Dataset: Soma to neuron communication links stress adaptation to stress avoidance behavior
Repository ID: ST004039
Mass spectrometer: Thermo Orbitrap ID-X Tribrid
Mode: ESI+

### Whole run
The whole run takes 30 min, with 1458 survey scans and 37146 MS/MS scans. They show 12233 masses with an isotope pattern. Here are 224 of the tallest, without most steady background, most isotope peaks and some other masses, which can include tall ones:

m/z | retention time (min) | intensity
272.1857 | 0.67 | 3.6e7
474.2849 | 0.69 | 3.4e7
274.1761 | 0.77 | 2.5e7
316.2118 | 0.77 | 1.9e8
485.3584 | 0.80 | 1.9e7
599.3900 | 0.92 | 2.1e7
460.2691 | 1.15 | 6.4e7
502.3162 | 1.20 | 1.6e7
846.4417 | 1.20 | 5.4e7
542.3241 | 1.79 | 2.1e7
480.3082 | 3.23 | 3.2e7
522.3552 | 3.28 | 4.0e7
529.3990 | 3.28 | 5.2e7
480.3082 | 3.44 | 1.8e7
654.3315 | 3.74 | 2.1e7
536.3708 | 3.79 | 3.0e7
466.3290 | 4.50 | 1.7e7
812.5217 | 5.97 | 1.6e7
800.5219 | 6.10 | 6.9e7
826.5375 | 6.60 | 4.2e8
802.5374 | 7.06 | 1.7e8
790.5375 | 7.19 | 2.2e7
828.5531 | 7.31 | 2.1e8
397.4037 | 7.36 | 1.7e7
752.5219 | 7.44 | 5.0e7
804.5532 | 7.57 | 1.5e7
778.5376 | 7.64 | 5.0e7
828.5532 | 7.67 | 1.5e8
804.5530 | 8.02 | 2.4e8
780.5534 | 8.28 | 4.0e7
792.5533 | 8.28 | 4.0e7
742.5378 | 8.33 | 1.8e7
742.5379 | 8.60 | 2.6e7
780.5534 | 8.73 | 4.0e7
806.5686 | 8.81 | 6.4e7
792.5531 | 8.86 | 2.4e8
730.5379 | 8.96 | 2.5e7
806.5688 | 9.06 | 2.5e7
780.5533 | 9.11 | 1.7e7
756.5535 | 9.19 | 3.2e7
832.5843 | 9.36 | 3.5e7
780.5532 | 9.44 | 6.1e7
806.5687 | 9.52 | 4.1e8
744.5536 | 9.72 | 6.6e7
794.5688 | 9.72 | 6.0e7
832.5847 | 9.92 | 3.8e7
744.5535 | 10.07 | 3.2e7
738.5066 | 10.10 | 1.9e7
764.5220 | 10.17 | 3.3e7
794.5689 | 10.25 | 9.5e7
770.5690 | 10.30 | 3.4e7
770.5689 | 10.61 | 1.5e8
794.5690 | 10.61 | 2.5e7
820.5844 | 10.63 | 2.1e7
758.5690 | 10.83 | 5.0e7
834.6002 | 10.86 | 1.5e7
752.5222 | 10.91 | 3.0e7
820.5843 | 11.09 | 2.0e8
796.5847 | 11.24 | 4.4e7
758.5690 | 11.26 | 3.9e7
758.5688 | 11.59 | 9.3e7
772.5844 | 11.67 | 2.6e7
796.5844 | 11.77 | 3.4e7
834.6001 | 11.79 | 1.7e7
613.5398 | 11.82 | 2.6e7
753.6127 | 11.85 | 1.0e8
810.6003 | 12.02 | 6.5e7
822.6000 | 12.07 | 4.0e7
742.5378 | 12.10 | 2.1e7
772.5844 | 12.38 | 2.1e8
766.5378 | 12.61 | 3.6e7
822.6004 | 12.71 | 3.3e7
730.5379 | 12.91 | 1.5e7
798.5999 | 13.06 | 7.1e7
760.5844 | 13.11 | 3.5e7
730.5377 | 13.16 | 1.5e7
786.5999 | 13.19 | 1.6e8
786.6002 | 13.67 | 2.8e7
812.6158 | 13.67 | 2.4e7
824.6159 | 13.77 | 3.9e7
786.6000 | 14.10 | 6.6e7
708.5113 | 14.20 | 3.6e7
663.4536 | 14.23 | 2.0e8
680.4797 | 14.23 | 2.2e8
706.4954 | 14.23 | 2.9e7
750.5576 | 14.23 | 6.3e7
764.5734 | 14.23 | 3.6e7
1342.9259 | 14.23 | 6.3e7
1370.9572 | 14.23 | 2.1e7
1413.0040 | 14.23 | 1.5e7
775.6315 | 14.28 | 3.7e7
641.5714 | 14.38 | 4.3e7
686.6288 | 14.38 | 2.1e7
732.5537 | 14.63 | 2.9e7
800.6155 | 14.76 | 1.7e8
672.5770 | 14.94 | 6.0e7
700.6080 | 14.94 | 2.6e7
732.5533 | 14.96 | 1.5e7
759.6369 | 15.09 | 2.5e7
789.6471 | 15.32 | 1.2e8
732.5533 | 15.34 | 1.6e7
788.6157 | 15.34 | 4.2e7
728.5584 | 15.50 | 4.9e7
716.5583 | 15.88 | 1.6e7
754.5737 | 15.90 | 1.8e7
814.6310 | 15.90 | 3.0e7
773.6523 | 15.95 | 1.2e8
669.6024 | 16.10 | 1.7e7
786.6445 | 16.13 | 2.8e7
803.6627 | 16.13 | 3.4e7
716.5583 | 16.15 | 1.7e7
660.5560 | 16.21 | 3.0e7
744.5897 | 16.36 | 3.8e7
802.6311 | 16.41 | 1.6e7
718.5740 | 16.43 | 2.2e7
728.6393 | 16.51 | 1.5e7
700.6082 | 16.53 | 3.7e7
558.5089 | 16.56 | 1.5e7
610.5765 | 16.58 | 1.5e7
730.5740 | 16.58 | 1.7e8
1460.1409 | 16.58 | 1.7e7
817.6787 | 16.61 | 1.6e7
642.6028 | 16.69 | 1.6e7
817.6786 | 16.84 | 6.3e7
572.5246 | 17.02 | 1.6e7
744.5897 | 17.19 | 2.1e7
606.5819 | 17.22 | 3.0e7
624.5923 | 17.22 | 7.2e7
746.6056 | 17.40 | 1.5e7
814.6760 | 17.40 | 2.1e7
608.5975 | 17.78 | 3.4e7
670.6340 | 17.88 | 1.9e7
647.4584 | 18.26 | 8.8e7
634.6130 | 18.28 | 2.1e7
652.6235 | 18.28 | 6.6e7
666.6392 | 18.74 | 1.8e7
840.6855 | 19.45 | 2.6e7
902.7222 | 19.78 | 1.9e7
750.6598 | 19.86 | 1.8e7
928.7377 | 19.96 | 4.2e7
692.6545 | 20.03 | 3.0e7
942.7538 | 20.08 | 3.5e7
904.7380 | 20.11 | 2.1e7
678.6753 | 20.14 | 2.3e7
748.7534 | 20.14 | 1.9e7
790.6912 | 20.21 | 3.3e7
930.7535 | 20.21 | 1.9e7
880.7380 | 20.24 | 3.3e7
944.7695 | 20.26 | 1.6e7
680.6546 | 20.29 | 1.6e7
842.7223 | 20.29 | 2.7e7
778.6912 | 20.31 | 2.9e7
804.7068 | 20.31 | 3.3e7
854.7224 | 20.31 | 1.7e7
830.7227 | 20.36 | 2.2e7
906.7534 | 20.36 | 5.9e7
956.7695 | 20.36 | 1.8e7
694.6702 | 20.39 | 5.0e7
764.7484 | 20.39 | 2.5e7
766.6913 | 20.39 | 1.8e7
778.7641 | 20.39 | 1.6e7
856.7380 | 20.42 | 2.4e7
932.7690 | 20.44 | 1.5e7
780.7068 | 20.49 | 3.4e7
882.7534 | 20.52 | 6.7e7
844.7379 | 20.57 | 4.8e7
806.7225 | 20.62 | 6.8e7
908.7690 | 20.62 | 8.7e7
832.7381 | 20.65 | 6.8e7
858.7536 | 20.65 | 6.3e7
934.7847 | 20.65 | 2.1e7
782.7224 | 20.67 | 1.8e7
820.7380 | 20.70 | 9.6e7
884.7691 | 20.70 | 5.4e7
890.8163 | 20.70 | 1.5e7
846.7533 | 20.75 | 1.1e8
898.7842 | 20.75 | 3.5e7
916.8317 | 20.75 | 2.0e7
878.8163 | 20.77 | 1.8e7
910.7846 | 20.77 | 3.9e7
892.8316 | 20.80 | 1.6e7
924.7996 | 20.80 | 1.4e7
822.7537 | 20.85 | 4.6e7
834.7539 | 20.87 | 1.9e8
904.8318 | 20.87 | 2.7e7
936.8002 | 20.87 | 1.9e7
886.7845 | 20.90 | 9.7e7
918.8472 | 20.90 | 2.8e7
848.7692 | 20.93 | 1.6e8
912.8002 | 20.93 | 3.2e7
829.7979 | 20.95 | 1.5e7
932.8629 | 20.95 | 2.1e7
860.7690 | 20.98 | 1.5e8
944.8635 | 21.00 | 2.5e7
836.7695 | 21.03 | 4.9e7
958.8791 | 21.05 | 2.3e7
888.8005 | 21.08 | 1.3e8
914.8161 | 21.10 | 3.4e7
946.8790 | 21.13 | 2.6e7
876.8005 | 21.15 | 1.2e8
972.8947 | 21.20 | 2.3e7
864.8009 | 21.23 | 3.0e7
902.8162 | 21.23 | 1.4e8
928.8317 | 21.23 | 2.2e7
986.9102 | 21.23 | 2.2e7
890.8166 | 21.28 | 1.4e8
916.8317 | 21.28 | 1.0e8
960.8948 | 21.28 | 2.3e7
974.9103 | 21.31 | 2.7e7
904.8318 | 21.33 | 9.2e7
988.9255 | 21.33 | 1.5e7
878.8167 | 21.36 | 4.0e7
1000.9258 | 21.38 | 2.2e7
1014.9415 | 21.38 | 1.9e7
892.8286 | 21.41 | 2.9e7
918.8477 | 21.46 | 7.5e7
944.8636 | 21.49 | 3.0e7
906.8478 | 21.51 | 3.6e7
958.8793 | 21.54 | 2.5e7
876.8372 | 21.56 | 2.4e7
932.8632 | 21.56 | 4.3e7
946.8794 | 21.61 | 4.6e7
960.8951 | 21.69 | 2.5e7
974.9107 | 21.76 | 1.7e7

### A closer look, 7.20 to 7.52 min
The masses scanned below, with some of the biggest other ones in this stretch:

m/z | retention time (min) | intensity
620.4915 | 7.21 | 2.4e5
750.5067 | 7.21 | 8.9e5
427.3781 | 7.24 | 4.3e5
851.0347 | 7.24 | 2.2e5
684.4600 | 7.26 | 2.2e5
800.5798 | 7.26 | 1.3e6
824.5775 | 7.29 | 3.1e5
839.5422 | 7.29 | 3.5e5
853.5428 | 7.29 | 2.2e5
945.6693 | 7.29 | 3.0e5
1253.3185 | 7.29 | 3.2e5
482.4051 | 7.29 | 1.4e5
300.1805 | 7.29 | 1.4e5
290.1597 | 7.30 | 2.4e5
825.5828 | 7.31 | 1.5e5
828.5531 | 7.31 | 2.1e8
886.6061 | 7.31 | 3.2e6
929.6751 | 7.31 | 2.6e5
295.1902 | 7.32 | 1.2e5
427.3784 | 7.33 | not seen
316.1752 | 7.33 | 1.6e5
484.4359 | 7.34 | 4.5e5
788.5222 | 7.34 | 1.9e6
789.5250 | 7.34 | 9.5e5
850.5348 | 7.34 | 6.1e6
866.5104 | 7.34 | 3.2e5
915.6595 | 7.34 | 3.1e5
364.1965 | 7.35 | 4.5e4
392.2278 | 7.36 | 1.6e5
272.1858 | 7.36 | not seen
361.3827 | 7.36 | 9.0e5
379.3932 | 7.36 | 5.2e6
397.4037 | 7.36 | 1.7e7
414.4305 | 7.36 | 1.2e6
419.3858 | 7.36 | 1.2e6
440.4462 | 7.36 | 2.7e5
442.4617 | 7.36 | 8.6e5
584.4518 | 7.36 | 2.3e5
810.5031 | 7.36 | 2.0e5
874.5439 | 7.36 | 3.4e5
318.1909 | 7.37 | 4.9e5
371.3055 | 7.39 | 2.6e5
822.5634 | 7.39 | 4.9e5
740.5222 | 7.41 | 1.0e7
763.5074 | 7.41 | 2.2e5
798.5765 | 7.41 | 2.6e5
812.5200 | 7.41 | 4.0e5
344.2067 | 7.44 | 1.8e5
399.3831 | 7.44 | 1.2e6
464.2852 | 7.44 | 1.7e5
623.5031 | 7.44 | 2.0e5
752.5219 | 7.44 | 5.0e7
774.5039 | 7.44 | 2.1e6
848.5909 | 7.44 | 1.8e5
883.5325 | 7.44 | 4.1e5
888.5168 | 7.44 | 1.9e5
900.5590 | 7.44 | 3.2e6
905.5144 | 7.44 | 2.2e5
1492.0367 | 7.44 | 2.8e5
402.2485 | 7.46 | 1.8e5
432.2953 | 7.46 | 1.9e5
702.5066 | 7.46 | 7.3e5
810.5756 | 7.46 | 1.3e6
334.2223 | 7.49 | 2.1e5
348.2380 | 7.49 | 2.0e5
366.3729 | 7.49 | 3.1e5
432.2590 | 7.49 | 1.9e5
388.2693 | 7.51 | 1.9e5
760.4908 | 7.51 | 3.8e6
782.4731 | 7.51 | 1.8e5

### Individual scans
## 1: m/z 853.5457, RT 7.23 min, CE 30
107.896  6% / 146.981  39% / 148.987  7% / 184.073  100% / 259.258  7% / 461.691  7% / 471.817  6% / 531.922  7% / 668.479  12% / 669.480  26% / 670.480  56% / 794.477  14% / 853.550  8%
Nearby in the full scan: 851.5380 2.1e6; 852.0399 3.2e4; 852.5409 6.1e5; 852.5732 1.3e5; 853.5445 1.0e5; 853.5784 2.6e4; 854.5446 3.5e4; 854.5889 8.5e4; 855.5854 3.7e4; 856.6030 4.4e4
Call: Composition C47H79N2NaO8P+; not identified further. Another ion of the same compound would help confirm this. Confidence 0.91.
Peak formulas, by exact mass: m/z 853.550 precursor; m/z 146.981 C2H5NaO4P+

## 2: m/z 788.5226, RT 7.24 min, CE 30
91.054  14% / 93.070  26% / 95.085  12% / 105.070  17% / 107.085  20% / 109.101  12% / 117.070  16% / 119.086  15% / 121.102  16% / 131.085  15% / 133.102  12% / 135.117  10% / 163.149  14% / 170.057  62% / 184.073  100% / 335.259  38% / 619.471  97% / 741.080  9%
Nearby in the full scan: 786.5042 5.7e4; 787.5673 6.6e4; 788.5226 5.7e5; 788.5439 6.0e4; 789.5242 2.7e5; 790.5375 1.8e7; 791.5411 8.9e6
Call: Composition C45H75NO8P+; not identified further. Confidence 1.00. Class: Glycerophospholipids.
Peak formulas, by exact mass: m/z 619.471 C41H63O4+ (loss of C4H12NO4P); m/z 184.073 C5H15NO4P+; m/z 170.057 C4H13NO4P+; m/z 135.117 C10H15+; m/z 131.085 C10H11+; m/z 121.102 C9H13+; m/z 119.086 C9H11+; m/z 117.070 C9H9+; m/z 109.101 C8H13+; m/z 107.085 C8H11+; m/z 105.070 C8H9+; m/z 95.085 C7H11+; m/z 93.070 C7H9+; m/z 91.054 C7H7+

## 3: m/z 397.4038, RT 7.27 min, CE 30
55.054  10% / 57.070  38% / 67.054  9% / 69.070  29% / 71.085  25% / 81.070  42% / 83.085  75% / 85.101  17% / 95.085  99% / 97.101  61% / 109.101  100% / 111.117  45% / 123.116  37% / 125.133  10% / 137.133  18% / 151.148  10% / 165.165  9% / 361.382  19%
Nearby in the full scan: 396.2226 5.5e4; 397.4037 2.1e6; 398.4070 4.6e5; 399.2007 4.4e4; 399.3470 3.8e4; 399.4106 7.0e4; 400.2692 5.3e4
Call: Composition C26H53O2+; not identified further. Confidence 1.00. Class: Fatty Acyls.
Peak formulas, by exact mass: m/z 361.382 C26H49+ (loss of 2 H2O); m/z 151.148 C11H19+; m/z 137.133 C10H17+; m/z 125.133 C9H17+; m/z 123.116 C9H15+; m/z 111.117 C8H15+; m/z 109.101 C8H13+; m/z 97.101 C7H13+; m/z 95.085 C7H11+; m/z 85.101 C6H13+; m/z 83.085 C6H11+; m/z 81.070 C6H9+; m/z 71.085 C5H11+; m/z 69.070 C5H9+; m/z 67.054 C5H7+; m/z 57.070 C4H9+; m/z 55.054 C4H7+

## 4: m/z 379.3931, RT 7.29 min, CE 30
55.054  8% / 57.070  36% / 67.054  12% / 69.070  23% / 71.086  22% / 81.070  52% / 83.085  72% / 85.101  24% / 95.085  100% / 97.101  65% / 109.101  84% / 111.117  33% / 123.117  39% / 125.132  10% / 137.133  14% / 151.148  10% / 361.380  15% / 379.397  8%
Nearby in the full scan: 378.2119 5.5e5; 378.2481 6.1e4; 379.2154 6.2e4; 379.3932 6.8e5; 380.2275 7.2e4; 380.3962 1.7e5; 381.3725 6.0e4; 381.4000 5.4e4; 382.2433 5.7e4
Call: Appears at about the same time as scan 3, and together they fit one molecule, C26H52O2, as [M+H]+ there and [M+H-H2O]+ here. That would make the ion C26H51O+.
Peak formulas, by exact mass: m/z 151.148 C11H19+; m/z 137.133 C10H17+; m/z 125.132 C9H17+; m/z 123.117 C9H15+; m/z 111.117 C8H15+; m/z 109.101 C8H13+; m/z 97.101 C7H13+; m/z 95.085 C7H11+; m/z 85.101 C6H13+; m/z 83.085 C6H11+; m/z 81.070 C6H9+; m/z 71.086 C5H11+; m/z 69.070 C5H9+; m/z 67.054 C5H7+; m/z 57.070 C4H9+; m/z 55.054 C4H7+

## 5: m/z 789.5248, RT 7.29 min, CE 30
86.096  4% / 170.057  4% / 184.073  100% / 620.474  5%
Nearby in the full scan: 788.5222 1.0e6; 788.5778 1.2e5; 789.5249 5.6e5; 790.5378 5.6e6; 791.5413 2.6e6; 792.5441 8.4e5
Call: Best ion formula, uncertain: C45H75NO8P+. Confidence 0.84. Class: Glycerophospholipids. What was isolated is the M+1 isotope of that ion.

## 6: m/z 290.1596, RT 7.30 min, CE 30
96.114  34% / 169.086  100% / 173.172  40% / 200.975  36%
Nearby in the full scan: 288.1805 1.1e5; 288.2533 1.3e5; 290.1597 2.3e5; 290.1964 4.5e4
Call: Composition C13H24NO6+; not identified further. This scan alone may not settle the call. Much of the strong signal is not assigned to this ion.

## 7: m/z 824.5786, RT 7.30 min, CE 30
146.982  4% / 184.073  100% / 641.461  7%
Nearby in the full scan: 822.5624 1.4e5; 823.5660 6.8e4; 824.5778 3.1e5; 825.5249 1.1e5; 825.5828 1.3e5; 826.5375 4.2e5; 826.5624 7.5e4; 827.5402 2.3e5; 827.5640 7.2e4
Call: Probably PC 38:5;O, C46H82NO9P, as [M+H]+. Confidence 0.82.
Peak formulas, by exact mass: m/z 184.073 C5H15NO4P+

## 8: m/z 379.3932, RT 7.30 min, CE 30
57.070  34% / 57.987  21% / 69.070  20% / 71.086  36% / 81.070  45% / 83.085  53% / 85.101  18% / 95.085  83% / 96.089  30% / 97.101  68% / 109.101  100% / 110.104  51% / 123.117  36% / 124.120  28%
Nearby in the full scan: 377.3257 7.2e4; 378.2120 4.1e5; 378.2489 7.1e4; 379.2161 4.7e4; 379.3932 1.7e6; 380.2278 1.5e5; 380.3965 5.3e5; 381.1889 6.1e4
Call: Elutes with scan 3, and together they fit one molecule, C26H52O2, as [M+H]+ there and [M+H-H2O]+ here. The ion is then C26H51O+.
Peak formulas, by exact mass: m/z 123.117 C9H15+; m/z 109.101 C8H13+; m/z 97.101 C7H13+; m/z 95.085 C7H11+; m/z 85.101 C6H13+; m/z 83.085 C6H11+; m/z 81.070 C6H9+; m/z 71.086 C5H11+; m/z 69.070 C5H9+; m/z 57.070 C4H9+

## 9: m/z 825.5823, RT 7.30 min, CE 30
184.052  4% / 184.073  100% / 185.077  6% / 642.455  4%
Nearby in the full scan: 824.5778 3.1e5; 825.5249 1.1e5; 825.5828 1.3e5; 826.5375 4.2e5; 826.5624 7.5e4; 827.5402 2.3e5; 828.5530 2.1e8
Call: Probably PC 38:5;O, C46H82NO9P, as [M+H]+. What was isolated is the M+1 isotope of that ion. Confidence 0.77.

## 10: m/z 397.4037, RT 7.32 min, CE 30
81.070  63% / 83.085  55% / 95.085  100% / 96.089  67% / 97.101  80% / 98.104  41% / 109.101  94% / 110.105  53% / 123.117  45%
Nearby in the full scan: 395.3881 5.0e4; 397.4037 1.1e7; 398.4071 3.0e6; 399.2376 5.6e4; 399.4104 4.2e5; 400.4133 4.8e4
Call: C26H53O2+; most likely C26H52O2 as [M+H]+. No structure assigned. Confidence 0.79.
Structure candidates for C26H52O2 [M+H]+, most likely first: hexacosanoate, CCCCCCCCCCCCCCCCCCCCCCCCCC(=O)O: 0.11; hexacos-9-ene-1,26-diol, OCCCCCCCCC=CCCCCCCCCCCCCCCCCO: 0.07; 26-hydroxy-2-hexacosanone, CC(=O)CCCCCCCCCCCCCCCCCCCCCCCCO: 0.05; 5-hydroxyhexacosan-9-one, CCCCCCCCCCCCCCCCCC(=O)CCCC(O)CCCC: 0.03; other: 0.74
Peak formulas, by exact mass: m/z 123.117 C9H15+; m/z 109.101 C8H13+; m/z 97.101 C7H13+; m/z 95.085 C7H11+; m/z 83.085 C6H11+; m/z 81.070 C6H9+

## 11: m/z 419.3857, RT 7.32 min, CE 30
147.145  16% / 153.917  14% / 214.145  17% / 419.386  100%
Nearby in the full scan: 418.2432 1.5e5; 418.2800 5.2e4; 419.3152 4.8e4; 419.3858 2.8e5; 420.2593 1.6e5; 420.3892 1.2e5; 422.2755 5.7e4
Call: Elutes with scan 10, and the two masses fit one molecule, C26H52O2, as [M+H]+ there and [M+Na]+ here. That would make the ion C26H52NaO2+.

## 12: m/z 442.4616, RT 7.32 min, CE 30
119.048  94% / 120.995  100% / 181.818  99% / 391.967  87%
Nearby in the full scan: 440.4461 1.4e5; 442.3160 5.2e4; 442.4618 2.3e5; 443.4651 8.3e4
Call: Best ion formula, uncertain: C28H60NO2+. This scan alone may not settle the call. Much of the strong signal is not assigned to this ion.

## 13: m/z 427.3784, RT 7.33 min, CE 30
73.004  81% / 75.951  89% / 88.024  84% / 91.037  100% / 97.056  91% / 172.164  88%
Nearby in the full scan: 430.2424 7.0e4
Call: Composition C26H51O4+; not identified further. This scan alone may not settle the call. Much of the strong signal is not assigned to this ion.

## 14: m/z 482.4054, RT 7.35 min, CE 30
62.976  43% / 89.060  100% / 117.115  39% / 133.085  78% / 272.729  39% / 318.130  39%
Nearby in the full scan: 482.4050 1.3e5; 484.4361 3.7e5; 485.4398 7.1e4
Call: Composition C25H56NO7+; not identified further. Confidence 0.98. Class: Organooxygen compounds. This scan alone may not settle the call.

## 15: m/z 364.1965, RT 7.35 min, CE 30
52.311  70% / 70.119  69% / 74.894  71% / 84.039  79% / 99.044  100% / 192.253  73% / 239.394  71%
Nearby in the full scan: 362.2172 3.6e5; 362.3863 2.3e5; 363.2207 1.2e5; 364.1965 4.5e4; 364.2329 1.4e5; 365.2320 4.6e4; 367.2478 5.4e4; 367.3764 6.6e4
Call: C16H30NO8+; most likely C16H26O8 as [M+NH4]+. No structure assigned. Much of the strong signal is not assigned to this ion. The spectrum may be mixed.

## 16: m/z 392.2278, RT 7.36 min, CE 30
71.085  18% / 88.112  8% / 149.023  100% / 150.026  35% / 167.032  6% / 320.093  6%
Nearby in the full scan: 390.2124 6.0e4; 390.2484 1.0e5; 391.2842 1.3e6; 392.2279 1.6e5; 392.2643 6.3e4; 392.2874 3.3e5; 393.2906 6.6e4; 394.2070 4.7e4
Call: Tentatively CCC=CCC1C(CC(=O)O)CCC1OC1OC(CO)C(O)C(O)C1O or a related isomer (C18H30O8, [M+NH4]+). The call may need more than this one scan. Confidence 0.51. The spectrum may be mixed.
Structure candidates for C18H30O8 [M+NH4]+, most likely first: CCC=CCC1C(CC(=O)O)CCC1OC1OC(CO)C(O)C(O)C1O: 0.27; CCC=CCC1CCC(OC2OC(CO)C(O)C(O)C2O)C1CC(=O)O: 0.04; other: 0.69
Peak formulas, by exact mass: m/z 149.023 C8H5O3+; m/z 71.085 C5H11+

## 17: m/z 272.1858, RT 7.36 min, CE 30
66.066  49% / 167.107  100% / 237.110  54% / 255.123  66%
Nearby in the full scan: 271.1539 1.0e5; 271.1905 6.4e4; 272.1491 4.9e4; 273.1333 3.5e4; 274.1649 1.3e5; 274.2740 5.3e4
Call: Composition C14H26NO4+; not identified further. This scan alone may not settle the call. Much of the strong signal is not assigned to this ion.

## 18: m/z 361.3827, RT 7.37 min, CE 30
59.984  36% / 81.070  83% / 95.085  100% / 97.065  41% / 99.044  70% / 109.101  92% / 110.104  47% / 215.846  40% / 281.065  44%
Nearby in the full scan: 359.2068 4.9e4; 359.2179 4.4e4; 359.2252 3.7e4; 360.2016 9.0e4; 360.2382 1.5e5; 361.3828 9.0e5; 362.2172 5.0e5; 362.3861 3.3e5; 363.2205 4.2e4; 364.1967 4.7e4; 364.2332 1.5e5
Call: Appears at about the same time as scan 10, and together they fit one molecule, C26H52O2, as [M+H]+ there and [M+H-2H2O]+ here. So this ion is probably C26H49+.

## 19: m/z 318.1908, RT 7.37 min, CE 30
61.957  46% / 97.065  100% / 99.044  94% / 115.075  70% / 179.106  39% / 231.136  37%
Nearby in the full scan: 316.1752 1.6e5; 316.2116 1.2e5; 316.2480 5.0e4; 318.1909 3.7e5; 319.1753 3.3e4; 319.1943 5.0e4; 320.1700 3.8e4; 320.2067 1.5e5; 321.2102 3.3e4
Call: Composition C15H28NO6+; not identified further. This scan alone may not settle the call. Confidence 0.96.
Peak formulas, by exact mass: m/z 115.075 C6H11O2+; m/z 99.044 C5H7O2+; m/z 97.065 C6H9O+

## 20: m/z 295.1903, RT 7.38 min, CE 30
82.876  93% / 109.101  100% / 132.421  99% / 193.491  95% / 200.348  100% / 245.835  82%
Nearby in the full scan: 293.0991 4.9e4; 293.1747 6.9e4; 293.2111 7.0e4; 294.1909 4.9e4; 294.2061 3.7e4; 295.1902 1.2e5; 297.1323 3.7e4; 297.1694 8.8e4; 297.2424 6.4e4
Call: Best ion formula, uncertain: C17H27O4+. Much of the strong signal is not assigned to this ion.

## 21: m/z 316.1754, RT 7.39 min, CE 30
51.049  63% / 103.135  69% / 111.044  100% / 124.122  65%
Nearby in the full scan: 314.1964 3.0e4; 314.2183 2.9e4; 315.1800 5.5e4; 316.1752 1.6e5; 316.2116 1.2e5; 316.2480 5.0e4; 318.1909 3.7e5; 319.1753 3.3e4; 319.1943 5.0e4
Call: Best ion formula, uncertain: C15H26NO6+. This scan alone may not settle the call. Much of the strong signal is not assigned to this ion. The spectrum may be mixed.

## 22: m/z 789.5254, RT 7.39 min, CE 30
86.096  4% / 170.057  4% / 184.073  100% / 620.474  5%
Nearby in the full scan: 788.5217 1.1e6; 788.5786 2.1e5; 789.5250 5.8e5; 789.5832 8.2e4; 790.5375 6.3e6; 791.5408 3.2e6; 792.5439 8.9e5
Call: Best ion formula, uncertain: C45H75NO8P+. What was isolated is the M+1 isotope of that ion. Confidence 0.87.

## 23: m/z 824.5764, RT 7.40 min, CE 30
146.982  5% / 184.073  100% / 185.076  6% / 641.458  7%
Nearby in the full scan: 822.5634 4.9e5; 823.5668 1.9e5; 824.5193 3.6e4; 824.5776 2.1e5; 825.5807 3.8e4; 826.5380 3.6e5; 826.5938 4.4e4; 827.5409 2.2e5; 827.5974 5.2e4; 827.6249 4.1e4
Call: Probably PC 38:5;O, C46H82NO9P, as [M+H]+. Confidence 0.82.
Peak formulas, by exact mass: m/z 184.073 C5H15NO4P+

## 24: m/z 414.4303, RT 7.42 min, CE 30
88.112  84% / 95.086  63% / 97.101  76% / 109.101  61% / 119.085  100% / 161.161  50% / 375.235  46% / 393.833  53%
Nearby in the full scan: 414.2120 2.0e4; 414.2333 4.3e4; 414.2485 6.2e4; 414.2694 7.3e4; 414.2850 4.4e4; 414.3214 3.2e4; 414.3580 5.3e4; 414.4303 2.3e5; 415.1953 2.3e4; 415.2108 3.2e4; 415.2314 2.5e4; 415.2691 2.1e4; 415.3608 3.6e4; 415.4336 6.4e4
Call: Appears at about the same time as scan 10, and together they fit one molecule, C26H52O2, as [M+H]+ there and [M+NH4]+ here. So this ion is probably C26H56NO2+.
Peak formulas, by exact mass: m/z 109.101 C8H13+; m/z 97.101 C7H13+; m/z 95.086 C7H11+

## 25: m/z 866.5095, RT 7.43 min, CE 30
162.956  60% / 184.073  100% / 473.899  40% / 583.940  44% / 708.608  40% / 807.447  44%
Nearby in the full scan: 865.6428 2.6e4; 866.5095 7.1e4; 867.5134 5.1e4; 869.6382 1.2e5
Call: Composition C48H78KNO8P+; not identified further. Another ion of the same compound would help confirm this. Much of the strong signal is not assigned to this ion.

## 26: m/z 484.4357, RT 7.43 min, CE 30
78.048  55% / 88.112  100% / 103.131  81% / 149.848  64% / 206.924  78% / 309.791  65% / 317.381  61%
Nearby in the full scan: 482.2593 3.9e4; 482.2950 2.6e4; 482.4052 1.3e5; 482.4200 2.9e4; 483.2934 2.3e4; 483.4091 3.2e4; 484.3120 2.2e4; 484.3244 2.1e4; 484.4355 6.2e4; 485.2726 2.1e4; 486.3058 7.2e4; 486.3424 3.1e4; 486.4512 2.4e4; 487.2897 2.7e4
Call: Best ion formula, uncertain: C29H58NO4+. This scan alone may not settle the call. Much of the strong signal is not assigned to this ion.

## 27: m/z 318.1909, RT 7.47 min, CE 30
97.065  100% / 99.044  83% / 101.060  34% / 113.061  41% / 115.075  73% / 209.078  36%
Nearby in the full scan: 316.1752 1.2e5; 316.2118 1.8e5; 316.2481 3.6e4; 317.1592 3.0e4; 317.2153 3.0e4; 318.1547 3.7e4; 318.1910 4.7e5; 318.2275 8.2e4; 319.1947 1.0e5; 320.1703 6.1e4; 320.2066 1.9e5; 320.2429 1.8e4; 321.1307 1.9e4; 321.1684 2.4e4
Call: C15H28NO6+; most likely C15H24O6 as [M+NH4]+. No structure assigned. Confidence 0.87.
Peak formulas, by exact mass: m/z 115.075 C6H11O2+; m/z 101.060 C5H9O2+; m/z 99.044 C5H7O2+; m/z 97.065 C6H9O+

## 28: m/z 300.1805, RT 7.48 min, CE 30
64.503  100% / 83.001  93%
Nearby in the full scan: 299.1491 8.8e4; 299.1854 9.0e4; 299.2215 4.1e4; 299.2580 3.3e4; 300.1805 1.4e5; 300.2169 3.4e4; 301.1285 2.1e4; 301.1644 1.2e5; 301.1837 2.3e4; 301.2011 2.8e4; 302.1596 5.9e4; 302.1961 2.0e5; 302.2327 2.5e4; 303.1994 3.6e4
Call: Best ion formula, uncertain: C15H26NO5+. This scan alone may not settle the call. Much of the strong signal is not assigned to this ion.

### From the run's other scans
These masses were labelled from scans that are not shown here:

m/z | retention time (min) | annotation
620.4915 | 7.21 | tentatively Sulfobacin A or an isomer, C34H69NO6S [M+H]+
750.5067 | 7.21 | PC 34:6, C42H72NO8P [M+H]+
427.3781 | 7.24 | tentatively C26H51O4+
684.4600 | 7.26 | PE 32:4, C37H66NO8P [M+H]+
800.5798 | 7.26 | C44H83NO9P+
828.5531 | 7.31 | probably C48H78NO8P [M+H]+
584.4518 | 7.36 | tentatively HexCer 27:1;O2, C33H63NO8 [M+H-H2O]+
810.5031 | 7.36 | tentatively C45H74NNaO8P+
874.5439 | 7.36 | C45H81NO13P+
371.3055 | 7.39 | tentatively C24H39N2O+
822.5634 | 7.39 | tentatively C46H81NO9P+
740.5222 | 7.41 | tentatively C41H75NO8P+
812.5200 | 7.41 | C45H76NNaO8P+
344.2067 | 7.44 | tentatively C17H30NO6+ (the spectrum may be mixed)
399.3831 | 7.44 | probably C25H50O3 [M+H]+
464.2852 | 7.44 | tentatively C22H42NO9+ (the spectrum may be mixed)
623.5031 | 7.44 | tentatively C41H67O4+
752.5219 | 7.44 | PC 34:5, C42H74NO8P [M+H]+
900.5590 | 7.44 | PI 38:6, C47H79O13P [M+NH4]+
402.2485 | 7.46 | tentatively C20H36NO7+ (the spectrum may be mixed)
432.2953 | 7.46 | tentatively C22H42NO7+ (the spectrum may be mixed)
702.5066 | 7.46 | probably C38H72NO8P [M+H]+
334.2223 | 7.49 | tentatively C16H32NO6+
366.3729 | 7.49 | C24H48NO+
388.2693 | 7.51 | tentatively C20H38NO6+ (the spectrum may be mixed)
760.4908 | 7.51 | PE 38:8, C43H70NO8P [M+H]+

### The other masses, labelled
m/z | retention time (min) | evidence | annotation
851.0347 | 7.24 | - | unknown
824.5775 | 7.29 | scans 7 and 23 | likely PC 38:5;O, C46H82NO9P [M+H]+
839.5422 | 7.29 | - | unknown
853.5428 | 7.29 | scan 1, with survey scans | probably an isotope peak of 850.5348, and not the ion that its scan alone suggests
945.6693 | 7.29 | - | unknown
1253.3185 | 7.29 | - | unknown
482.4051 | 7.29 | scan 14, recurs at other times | probably C25H56NO7+ (perhaps background, or a peak's tail)
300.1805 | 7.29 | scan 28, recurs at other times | tentatively C15H26NO5+ (the spectrum may be mixed) (perhaps background, or a peak's tail)
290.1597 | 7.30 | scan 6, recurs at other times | probably C13H24NO6+ (the spectrum may be mixed) (perhaps background, or a peak's tail)
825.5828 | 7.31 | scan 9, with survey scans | probably an isotope peak of 824.5775
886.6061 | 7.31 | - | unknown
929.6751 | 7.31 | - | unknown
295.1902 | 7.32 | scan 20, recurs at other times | tentatively C17H27O4+ (the spectrum may be mixed) (perhaps background, or a peak's tail)
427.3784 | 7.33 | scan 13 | probably C26H51O4+ (the spectrum may be mixed) (not in the survey scan, so doubtful)
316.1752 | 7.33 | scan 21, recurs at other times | tentatively C15H26NO6+ (the spectrum may be mixed) (perhaps background, or a peak's tail)
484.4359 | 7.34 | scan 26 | tentatively C29H58NO4+ (the spectrum may be mixed)
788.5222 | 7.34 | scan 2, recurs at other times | C45H75NO8P+ (perhaps background, or a peak's tail)
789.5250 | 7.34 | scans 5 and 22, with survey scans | probably an isotope peak of 788.5222
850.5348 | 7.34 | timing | probably [M+Na]+ of the molecule that gives 828.5531 (C48H78NO8P)
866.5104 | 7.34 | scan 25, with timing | probably [M+K]+ of the molecule that gives 828.5531 (C48H78NO8P)
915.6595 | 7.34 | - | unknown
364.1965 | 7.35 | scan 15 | probably C16H26O8 [M+NH4]+ (the spectrum may be mixed)
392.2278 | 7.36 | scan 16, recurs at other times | tentatively CCC=CCC1C(CC(=O)O)CCC1OC1OC(CO)C(O)C(O)C1O or an isomer, C18H30O8 [M+NH4]+ (the spectrum may be mixed) (perhaps background, or a peak's tail)
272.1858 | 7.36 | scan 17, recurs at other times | probably C14H26NO4+ (the spectrum may be mixed) (not in the survey scan, so doubtful) (perhaps background, or a peak's tail)
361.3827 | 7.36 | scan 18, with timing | probably [M+H-2H2O]+ of the molecule that gives 397.4037 (C26H52O2)
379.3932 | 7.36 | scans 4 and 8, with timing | probably [M+H-H2O]+ of the molecule that gives 397.4037 (C26H52O2)
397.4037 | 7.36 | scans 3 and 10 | probably C26H52O2 [M+H]+
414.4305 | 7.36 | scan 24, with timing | probably [M+NH4]+ of the molecule that gives 397.4037 (C26H52O2)
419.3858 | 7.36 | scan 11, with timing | probably [M+Na]+ of the molecule that gives 397.4037 (C26H52O2)
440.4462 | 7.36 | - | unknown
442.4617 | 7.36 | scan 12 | tentatively C28H60NO2+ (the spectrum may be mixed)
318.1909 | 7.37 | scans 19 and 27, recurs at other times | probably C15H24O6 [M+NH4]+ (perhaps background, or a peak's tail)
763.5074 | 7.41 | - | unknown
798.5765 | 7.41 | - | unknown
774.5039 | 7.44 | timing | probably [M+Na]+ of the molecule that gives 752.5219 (PC 34:5)
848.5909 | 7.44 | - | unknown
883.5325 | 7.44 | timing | probably [M+H]+ of the molecule that gives 900.5590 (PI 38:6)
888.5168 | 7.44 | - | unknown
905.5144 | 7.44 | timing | probably [M+Na]+ of the molecule that gives 900.5590 (PI 38:6)
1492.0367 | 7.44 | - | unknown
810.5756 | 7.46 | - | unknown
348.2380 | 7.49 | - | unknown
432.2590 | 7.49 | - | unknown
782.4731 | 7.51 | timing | probably [M+Na]+ of the molecule that gives 760.4908 (PE 38:8)

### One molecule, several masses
- At 7.31 min, 3 masses probably come from one molecule, C48H78NO8P: 828.5531 [M+H]+, 850.5348 [M+Na]+ and 866.5104 [M+K]+.
- At 7.36 min, 5 masses probably come from one molecule, C26H52O2: 397.4037 [M+H]+, 419.3858 [M+Na]+, 414.4305 [M+NH4]+, 379.3932 [M+H-H2O]+ and 361.3827 [M+H-2H2O]+.
- At 7.44 min, 2 masses probably come from one molecule, PC 34:5 (C42H74NO8P): 752.5219 [M+H]+ and 774.5039 [M+Na]+.
- At 7.44 min, 3 masses probably come from one molecule, PI 38:6 (C47H79O13P): 900.5590 [M+NH4]+, 883.5325 [M+H]+ and 905.5144 [M+Na]+.
- At 7.51 min, 2 masses probably come from one molecule, PE 38:8 (C43H70NO8P): 760.4908 [M+H]+ and 782.4731 [M+Na]+.